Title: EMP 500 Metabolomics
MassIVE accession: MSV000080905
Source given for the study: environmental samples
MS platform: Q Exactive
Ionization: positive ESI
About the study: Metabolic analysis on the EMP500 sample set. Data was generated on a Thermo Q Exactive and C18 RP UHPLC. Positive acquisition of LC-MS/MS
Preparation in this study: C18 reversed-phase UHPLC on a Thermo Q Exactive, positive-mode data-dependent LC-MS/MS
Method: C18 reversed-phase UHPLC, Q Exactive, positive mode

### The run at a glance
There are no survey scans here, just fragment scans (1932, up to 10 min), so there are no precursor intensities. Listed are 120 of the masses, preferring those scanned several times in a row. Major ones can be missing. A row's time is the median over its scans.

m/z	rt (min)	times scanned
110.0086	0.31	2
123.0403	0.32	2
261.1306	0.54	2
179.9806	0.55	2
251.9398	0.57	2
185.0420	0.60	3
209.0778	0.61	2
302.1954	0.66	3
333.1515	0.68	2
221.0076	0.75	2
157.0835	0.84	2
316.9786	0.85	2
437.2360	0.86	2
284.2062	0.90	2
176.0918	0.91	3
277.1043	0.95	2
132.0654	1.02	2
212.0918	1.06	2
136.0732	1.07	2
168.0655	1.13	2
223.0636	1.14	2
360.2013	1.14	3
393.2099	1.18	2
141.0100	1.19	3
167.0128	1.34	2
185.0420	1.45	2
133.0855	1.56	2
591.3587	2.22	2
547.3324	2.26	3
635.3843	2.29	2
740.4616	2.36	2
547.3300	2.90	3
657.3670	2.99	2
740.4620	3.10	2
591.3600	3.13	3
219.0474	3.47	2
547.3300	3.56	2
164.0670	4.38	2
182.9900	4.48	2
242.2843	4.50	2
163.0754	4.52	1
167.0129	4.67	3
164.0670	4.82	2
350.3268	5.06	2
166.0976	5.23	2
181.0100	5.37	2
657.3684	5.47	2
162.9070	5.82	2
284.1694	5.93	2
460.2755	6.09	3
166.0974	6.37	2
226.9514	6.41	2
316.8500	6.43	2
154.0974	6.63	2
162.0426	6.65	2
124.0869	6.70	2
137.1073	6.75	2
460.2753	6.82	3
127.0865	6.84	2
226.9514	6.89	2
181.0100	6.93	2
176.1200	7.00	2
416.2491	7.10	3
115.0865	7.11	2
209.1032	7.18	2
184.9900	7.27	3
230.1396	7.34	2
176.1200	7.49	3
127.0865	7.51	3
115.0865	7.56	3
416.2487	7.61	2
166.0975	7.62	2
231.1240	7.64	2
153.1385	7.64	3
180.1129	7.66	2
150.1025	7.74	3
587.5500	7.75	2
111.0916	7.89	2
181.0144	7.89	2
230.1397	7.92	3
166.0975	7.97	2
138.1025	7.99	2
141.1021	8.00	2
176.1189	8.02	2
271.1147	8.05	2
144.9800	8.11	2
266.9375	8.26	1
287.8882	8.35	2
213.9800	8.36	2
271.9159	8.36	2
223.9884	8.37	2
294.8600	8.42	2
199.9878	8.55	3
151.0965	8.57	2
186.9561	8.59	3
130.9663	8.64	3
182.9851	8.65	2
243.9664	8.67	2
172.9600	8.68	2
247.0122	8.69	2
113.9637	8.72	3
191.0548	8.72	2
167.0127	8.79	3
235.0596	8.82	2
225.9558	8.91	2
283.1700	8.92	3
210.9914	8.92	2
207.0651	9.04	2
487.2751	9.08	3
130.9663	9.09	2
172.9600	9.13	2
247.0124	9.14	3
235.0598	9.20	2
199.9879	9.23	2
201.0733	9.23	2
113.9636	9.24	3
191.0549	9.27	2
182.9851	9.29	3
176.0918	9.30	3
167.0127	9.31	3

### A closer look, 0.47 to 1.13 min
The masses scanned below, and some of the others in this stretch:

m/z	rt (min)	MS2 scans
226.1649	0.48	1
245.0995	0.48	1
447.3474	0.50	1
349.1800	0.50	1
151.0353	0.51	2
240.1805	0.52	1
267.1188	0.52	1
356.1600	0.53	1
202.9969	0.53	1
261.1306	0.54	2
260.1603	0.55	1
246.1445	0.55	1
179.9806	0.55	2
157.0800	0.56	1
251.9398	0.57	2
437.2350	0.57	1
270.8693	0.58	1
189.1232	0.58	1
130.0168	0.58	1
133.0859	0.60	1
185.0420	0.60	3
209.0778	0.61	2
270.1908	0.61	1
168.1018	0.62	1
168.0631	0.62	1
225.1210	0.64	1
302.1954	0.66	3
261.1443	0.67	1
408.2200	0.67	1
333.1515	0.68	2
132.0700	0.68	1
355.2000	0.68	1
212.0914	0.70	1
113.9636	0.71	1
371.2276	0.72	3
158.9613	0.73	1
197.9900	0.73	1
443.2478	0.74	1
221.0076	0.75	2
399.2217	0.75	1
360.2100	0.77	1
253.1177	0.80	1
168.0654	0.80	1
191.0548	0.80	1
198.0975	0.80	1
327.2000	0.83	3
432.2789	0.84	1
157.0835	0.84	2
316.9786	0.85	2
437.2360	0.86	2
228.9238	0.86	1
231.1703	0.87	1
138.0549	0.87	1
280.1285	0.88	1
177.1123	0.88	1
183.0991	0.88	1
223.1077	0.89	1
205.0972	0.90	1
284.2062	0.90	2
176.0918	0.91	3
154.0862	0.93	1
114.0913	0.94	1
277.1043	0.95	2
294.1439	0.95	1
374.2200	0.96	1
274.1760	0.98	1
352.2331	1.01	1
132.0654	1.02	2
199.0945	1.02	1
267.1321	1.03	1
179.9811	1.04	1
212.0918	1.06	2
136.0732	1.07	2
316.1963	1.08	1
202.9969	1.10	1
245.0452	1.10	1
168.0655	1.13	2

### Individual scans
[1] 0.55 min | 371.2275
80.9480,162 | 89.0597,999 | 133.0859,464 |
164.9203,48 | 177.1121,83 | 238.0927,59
[M+H]+ of C16H34O9, probably Octaethylene glycol, OCCOCCOCCOCCOCCOCCOCCOCCO. Confidence 0.70.
Ranked candidates for C16H34O9 [M+H]+: Octaethylene glycol, OCCOCCOCCOCCOCCOCCOCCOCCO, p=0.70; none of these, p=0.30
Assigned peaks: 177.1121 C8H17O4+ (piece *CCOCCOCCOCCO); 89.0597 C4H9O2+ (piece *CCOCCO)

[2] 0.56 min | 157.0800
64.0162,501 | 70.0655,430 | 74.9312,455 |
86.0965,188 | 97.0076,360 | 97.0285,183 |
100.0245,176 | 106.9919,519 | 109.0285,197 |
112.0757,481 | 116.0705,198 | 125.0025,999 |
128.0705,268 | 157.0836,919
Fragments with one fitting formula: 70.0655 C4H8N+. Often a marker: 70.0655 (proline immonium); isomers are possible. Formula: undetermined. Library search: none.

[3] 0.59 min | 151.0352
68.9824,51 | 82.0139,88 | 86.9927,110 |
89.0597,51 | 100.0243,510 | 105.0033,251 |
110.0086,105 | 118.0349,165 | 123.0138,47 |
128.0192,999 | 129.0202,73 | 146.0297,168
Reads as magnesium adduct ion (MgC5H7N2O2+). Confidence 0.79.

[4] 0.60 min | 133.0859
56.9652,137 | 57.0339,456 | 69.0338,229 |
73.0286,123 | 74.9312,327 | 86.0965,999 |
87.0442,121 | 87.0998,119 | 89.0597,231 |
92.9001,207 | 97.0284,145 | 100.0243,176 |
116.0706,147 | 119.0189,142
Precursor loses C2H6O to 87.0442. Fragments with one fitting formula: 89.0597 C4H9O2+, 87.0442 C4H7O2+, 73.0286 C3H5O2+, 57.0339 C3H5O+. Often a marker: 89.0597 (polyethylene glycol unit); isomers are possible. Formula: undetermined. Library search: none.

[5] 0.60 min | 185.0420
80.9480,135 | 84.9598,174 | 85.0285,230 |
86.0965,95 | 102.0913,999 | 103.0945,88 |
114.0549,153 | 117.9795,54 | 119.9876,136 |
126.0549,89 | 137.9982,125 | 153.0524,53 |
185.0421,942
Ion formula probably C6H10NaO5+. A better scan would help confirm this. Some main peaks are unassigned, so the spectrum may be mixed.

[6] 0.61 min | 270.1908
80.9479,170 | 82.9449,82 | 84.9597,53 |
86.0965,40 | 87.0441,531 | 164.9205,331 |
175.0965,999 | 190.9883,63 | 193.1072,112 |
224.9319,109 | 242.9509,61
Likely formula C11H24O6 ([M+NH4]+, ion C11H28NO6+). A better scan would help confirm this. Confidence 0.72.
Assigned peaks: 193.1072 C8H17O5+; 175.0965 C8H15O4+; 87.0441 C4H7O2+

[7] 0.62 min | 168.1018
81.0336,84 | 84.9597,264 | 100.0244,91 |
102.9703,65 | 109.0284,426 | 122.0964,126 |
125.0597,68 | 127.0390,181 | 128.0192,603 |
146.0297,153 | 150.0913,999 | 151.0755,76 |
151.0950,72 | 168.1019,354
Ion formula probably C9H14NO2+. Confidence 0.63.
Assigned peaks: 168.1019 precursor; 151.0755 C9H11O2+ loss of NH3; 150.0913 C9H12NO+ loss of H2O; 125.0597 C7H9O2+ loss of C2H5N; 122.0964 C8H12N+ loss of CH2O2; 109.0284 C6H5O2+ loss of C3H9N; 81.0336 C5H5O+ loss of C4H9NO

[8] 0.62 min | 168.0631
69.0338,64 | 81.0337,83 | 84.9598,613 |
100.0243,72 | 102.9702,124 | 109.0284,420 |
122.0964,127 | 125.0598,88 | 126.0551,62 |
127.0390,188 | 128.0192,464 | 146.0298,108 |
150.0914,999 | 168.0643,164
Ion formula probably C6H11NNaO3+. Another ion of the same compound would help confirm this. Some main peaks are unassigned, so the spectrum may be mixed.

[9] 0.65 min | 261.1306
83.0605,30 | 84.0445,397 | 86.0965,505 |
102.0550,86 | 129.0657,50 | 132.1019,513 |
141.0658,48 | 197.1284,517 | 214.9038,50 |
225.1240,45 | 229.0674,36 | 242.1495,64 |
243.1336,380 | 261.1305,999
Fragments with one fitting formula: 141.0658 C6H9N2O2+, 132.1019 C6H14NO2+, 129.0657 C5H9N2O2+, 102.0550 C4H8NO2+, 86.0965 C5H12N+, 84.0445 C4H6NO+, 83.0605 C4H7N2+. Often a marker: 86.0965 (leucine or isoleucine immonium), 84.0445 (glutamate or glutamine fragment); isomers are possible. Formula: undetermined. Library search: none.

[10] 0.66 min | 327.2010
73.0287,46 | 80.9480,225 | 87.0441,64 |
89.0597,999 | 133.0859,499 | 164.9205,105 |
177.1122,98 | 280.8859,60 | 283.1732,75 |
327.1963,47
[M+H]+ of C14H30O8, probably heptaethylene glycol, OCCOCCOCCOCCOCCOCCOCCO. Confidence 0.72.
Ranked candidates for C14H30O8 [M+H]+: heptaethylene glycol, OCCOCCOCCOCCOCCOCCOCCO, p=0.72; none of these, p=0.28
Assigned peaks: 177.1122 C8H17O4+ (piece *CCOCCOCCOCCO); 89.0597 C4H9O2+ (piece *CCOCCO); 87.0441 C4H7O2+; 73.0287 C3H5O2+

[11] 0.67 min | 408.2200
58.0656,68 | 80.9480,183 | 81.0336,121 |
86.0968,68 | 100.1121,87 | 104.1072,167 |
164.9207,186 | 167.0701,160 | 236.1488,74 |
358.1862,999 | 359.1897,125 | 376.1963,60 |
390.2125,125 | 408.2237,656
Ion formula probably C18H34NO9+. Confidence 0.51.
Assigned peaks: 408.2237 precursor; 390.2125 C18H32NO8+ loss of H2O; 376.1963 C17H30NO8+ loss of CH4O; 358.1862 C17H28NO7+; 236.1488 C10H22NO5+ loss of C8H12O4; 167.0701 C9H11O3+; 104.1072 C5H14NO+; 100.1121 C6H14N+; 86.0968 C5H12N+; 81.0336 C5H5O+; 58.0656 C3H8N+

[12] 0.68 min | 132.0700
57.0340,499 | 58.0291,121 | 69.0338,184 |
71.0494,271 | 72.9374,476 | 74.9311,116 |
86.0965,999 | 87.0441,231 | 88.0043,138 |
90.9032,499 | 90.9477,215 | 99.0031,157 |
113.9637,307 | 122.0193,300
Fragments with one fitting formula: 86.0965 C5H12N+. Often a marker: 86.0965 (leucine or isoleucine immonium); isomers are possible. Formula: undetermined. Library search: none.

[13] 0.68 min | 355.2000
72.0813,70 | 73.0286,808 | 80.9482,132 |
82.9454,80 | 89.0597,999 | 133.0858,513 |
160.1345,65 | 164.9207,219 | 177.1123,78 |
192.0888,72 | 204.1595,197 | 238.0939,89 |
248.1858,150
Fragments with one fitting formula: 89.0597 C4H9O2+, 73.0286 C3H5O2+, 72.0813 C4H10N+. Often a marker: 89.0597 (polyethylene glycol unit); isomers are possible. Formula: undetermined. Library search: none.

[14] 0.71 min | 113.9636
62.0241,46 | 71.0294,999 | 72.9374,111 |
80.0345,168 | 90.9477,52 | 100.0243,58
Reads as iron adduct ion (FeC2H4NO+). A better scan would help confirm this. Confidence 0.95.

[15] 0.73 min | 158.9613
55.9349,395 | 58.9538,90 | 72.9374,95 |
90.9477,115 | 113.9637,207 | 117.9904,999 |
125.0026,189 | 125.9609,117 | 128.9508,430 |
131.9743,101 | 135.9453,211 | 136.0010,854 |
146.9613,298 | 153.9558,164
Likely salt cluster ion. Confidence 0.80.

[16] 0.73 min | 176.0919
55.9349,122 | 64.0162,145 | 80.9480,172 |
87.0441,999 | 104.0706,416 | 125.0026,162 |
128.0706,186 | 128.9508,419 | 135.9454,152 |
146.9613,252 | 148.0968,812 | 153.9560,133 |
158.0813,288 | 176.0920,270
Ion formula probably C7H14NO4+. Confidence 0.55.
Assigned peaks: 176.0920 precursor; 158.0813 C7H12NO3+ loss of H2O; 148.0968 C6H14NO3+ loss of CO; 128.0706 C6H10NO2+ loss of CH4O2; 104.0706 C4H10NO2+ loss of C3H4O2; 87.0441 C4H7O2+ loss of C3H7NO2

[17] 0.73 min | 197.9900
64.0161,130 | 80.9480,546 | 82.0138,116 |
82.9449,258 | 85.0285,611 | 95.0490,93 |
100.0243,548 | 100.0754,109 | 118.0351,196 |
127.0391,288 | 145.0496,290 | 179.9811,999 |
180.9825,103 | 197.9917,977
Formula: undetermined. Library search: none.

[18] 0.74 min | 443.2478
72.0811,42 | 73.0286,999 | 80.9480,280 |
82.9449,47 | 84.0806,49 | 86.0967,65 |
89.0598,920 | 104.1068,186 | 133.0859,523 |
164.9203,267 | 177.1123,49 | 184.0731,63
Likely formula C19H38O11 ([M+H]+, ion C19H39O11+). Confidence 0.73.
Ranked candidates for C19H38O11 [M+H]+: O=COCCOCCOCCOCCOCCOCCOCCOCCOCCO (in silico), p=0.17; O=C(O)CCOCCOCCOCCOCCOCCOCCOCCOCCO, p=0.05; none of these, p=0.78
Assigned peaks: 177.1123 C8H17O4+; 89.0598 C4H9O2+; 73.0286 C3H5O2+

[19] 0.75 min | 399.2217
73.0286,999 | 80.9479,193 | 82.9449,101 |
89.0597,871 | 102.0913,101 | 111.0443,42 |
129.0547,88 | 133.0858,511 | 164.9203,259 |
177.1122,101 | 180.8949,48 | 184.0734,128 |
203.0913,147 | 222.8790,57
Likely formula C17H34O10 ([M+H]+, ion C17H35O10+). A better scan would help confirm this. Confidence 0.83.
Ranked candidates for C17H34O10 [M+H]+: O=COCCOCCOCCOCCOCCOCCOCCOCCO (in silico), p=0.13; O=C(O)CCOCCOCCOCCOCCOCCOCCOCCO, p=0.12; none of these, p=0.75
Assigned peaks: 203.0913 C9H15O5+; 177.1122 C8H17O4+; 129.0547 C6H9O3+; 111.0443 C6H7O2+; 89.0597 C4H9O2+; 73.0286 C3H5O2+

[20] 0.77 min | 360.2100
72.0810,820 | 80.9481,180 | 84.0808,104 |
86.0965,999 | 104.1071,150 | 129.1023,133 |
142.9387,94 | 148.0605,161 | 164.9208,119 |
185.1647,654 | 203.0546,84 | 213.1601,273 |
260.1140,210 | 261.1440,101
Fragments with one fitting formula: 129.1023 C6H13N2O+, 104.1071 C5H14NO+, 86.0965 C5H12N+, 84.0808 C5H10N+, 72.0810 C4H10N+. Often a marker: 104.1071 (choline), 86.0965 (leucine or isoleucine immonium); isomers are possible. Formula candidates: C20H30N3OS+, score 0.15. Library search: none.

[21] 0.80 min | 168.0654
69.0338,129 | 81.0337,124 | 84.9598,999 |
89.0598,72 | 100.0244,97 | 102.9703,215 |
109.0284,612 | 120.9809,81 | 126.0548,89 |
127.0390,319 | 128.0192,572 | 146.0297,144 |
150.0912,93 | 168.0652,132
Composition C8H10NO3+; not identified further. Some main peaks are unassigned, so the spectrum may be mixed.

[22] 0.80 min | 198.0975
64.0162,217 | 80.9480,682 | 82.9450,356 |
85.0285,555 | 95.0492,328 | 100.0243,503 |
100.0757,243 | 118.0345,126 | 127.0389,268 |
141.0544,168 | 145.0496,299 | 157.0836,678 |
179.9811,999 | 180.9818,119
Composition C6H16NO6+; not identified further. Some main peaks are unassigned, so the spectrum may be mixed.

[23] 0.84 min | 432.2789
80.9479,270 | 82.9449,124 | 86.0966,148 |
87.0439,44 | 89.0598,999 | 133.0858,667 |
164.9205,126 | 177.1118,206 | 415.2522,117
[M+NH4]+ of C18H38O10, probably Nonaethylene glycol, OCCOCCOCCOCCOCCOCCOCCOCCOCCO. Confidence 0.84.
Ranked candidates for C18H38O10 [M+NH4]+: Nonaethylene glycol, OCCOCCOCCOCCOCCOCCOCCOCCOCCO, p=0.84; none of these, p=0.16
Assigned peaks: 415.2522 C18H39O10+ loss of NH3; 177.1118 C8H17O4+ (piece *CCOCCOCCOCCO); 89.0598 C4H9O2+ (piece *CCOCCO); 87.0439 C4H7O2+

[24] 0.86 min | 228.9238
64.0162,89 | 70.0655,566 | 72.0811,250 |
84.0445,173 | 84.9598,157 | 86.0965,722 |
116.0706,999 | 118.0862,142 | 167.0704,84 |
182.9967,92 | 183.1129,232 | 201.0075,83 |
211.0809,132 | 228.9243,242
Formula: undetermined. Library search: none.

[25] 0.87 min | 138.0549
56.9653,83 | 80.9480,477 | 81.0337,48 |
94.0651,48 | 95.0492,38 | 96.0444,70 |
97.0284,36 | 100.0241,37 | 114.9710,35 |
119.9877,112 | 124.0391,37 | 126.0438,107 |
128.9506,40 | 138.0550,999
Composition C7H8NO2+; not identified further.

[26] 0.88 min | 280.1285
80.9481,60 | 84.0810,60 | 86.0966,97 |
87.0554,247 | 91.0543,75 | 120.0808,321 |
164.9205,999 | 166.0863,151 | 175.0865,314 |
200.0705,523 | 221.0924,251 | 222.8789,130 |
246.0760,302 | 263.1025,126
[M+H]+ of C13H17N3O4: asparaginyl-phenylalanine, NC(=O)CC(N)C(=O)NC(Cc1ccccc1)C(=O)O, or an isomer much like it. Confidence 0.91. Class: Carboxylic acids and derivatives.
Assigned peaks: 263.1025 C13H15N2O4+ loss of NH3; 221.0924 C11H13N2O3+ loss of C2H5NO; 200.0705 C12H10NO2+; 175.0865 C10H11N2O+ loss of C3H7NO3; 166.0863 C9H12NO2+ loss of C4H6N2O2; 120.0808 C8H10N+ loss of C5H8N2O4; 91.0543 C7H7+ loss of C6H11N3O4; 87.0554 C3H7N2O+ loss of C10H11NO3; 86.0966 C5H12N+ loss of C8H6N2O4; 84.0810 C5H10N+ loss of C8H8N2O4

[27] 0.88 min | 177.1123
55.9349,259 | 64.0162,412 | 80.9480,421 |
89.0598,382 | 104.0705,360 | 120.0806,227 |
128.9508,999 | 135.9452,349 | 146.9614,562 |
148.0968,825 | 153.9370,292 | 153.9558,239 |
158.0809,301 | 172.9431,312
Fragments with one fitting formula: 148.0968 C6H14NO3+, 120.0806 C8H10N+, 104.0705 C4H10NO2+, 89.0598 C4H9O2+. Often a marker: 120.0806 (phenylalanine immonium), 89.0598 (polyethylene glycol unit); isomers are possible. Formula: undetermined. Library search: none.

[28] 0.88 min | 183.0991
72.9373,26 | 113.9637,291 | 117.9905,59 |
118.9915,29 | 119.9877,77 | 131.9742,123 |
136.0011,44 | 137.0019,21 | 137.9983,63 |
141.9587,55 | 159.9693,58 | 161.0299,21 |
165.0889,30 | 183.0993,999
Ion formula probably C6H11N6O+. A better scan would help confirm this.

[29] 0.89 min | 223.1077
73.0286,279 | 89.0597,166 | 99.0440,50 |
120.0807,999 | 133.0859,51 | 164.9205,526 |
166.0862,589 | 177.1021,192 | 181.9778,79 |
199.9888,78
Tentatively Glycyl-phenylalanine, NCC(=O)NC(Cc1ccccc1)C(=O)O or a related isomer (C11H14N2O3, [M+H]+). Confidence 0.58.
Assigned peaks: 177.1021 C10H13N2O+ loss of CH2O2; 166.0862 C9H12NO2+ loss of C2H3NO; 120.0807 C8H10N+ loss of C3H5NO3; 99.0440 C5H7O2+ loss of C6H8N2O; 73.0286 C3H5O2+ loss of C8H10N2O

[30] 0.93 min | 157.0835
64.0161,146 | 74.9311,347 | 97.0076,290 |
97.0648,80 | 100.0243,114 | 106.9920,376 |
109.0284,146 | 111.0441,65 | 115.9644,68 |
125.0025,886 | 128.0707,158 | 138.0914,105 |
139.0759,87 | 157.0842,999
Ion formula probably C6H14NaO3+. Some main peaks are unassigned, so the spectrum may be mixed.

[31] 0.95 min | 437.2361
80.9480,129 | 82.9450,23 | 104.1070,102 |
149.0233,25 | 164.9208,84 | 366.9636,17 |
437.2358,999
Composition C18H38NaO10+; not identified further. Another ion of the same compound would help confirm this.

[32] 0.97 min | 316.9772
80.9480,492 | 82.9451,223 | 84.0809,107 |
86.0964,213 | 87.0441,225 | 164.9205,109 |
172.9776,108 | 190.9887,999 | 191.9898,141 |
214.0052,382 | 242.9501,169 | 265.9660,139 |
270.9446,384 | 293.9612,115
Likely inorganic or metal-containing ion. Confidence 0.80.

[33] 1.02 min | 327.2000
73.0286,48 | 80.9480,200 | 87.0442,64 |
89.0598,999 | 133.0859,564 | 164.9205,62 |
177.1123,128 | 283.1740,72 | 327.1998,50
[M+H]+ of C14H30O8, probably heptaethylene glycol, OCCOCCOCCOCCOCCOCCOCCO. Confidence 0.72. Class: Organooxygen compounds.
Ranked candidates for C14H30O8 [M+H]+: heptaethylene glycol, OCCOCCOCCOCCOCCOCCOCCO, p=0.72; none of these, p=0.28
Assigned peaks: 327.1998 precursor; 283.1740 C12H27O7+ loss of C2H4O; 177.1123 C8H17O4+ (piece *CCOCCOCCOCCO); 89.0598 C4H9O2+ (piece *CCOCCO); 87.0442 C4H7O2+; 73.0286 C3H5O2+

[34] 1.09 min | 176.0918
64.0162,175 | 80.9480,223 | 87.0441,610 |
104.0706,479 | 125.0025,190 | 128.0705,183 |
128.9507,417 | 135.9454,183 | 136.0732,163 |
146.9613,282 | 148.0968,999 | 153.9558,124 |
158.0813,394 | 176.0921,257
Ion formula probably C7H14NO4+. Confidence 0.55.
Assigned peaks: 176.0921 precursor; 158.0813 C7H12NO3+ loss of H2O; 148.0968 C6H14NO3+ loss of CO; 128.0705 C6H10NO2+ loss of CH4O2; 104.0706 C4H10NO2+ loss of C3H4O2; 87.0441 C4H7O2+ loss of C3H7NO2

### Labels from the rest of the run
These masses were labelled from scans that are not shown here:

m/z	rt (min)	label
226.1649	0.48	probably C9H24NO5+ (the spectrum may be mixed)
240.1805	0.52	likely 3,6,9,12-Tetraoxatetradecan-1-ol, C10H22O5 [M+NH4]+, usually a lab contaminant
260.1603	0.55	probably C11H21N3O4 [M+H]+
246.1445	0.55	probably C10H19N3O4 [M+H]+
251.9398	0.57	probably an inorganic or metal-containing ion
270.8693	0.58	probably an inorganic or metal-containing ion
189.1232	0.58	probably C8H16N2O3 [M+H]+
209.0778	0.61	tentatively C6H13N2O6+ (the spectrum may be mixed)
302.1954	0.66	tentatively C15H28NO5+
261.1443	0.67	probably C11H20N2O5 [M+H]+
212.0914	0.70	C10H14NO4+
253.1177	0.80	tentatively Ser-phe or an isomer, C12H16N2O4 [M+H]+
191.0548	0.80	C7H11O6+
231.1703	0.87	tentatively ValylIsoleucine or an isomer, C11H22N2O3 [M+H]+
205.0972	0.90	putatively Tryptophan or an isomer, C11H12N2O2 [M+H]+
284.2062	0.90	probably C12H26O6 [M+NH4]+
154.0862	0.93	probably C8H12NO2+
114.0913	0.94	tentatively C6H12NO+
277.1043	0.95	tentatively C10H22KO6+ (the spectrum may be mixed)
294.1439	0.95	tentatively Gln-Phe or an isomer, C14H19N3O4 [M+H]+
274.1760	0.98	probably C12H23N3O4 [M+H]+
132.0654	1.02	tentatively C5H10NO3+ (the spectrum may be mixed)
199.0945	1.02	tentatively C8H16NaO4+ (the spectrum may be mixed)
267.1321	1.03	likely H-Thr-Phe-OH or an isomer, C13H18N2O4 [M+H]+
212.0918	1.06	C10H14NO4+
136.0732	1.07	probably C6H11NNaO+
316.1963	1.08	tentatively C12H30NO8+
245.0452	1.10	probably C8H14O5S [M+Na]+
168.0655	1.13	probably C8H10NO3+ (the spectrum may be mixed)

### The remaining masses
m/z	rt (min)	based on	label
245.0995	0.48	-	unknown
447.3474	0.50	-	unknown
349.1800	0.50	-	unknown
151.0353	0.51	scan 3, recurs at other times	probably a magnesium adduct ion (perhaps background, or a peak's tail)
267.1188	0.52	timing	probably [M+2Na-H]+ of the molecule that gives 240.1805 (likely 3,6,9,12-Tetraoxatetradecan-1-ol), usually a lab contaminant
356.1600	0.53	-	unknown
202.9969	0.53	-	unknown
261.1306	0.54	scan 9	unknown
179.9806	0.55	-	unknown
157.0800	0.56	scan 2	unknown
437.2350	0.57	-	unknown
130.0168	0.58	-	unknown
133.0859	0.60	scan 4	unknown
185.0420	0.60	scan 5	tentatively C6H10NaO5+ (the spectrum may be mixed)
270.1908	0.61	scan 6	probably C11H24O6 [M+NH4]+
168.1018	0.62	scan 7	tentatively C9H14NO2+
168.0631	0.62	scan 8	tentatively C6H11NNaO3+ (the spectrum may be mixed)
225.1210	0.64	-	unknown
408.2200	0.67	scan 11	tentatively C18H34NO9+
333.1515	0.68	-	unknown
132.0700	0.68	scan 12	unknown
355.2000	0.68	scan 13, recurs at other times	unknown (perhaps background, or a peak's tail)
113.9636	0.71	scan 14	probably an iron adduct ion
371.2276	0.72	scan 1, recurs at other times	likely Octaethylene glycol, C16H34O9 [M+H]+, usually a lab contaminant (perhaps background, or a peak's tail)
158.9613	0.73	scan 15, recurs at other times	probably a salt cluster ion (perhaps background, or a peak's tail)
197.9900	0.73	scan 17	unknown
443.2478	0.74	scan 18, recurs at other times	probably C19H38O11 [M+H]+ (perhaps background, or a peak's tail)
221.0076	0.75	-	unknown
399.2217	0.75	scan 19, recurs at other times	probably C17H34O10 [M+H]+ (perhaps background, or a peak's tail)
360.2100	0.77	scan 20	unknown
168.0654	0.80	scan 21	probably C8H10NO3+ (the spectrum may be mixed)
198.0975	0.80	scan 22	probably C6H16NO6+ (the spectrum may be mixed)
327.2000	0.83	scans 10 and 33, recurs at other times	likely heptaethylene glycol, C14H30O8 [M+H]+, usually a lab contaminant (perhaps background, or a peak's tail)
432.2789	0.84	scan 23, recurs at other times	likely Nonaethylene glycol, C18H38O10 [M+NH4]+, usually a lab contaminant (perhaps background, or a peak's tail)
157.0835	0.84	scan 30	tentatively C6H14NaO3+ (the spectrum may be mixed)
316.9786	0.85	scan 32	probably an inorganic or metal-containing ion
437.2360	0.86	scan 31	probably C18H38NaO10+
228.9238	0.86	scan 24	unknown
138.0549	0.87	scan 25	probably C7H8NO2+
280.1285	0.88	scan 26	asparaginyl-phenylalanine or an isomer, C13H17N3O4 [M+H]+
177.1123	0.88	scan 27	unknown
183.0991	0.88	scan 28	tentatively C6H11N6O+
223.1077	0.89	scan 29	tentatively Glycyl-phenylalanine or an isomer, C11H14N2O3 [M+H]+
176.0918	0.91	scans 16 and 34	tentatively C7H14NO4+
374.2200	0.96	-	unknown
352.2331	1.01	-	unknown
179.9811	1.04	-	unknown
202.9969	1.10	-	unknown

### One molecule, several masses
- At 0.52 min, 2 masses probably come from one molecule, likely 3,6,9,12-Tetraoxatetradecan-1-ol (C10H22O5), usually a lab contaminant: 240.1805 [M+NH4]+ and 267.1188 [M+2Na-H]+.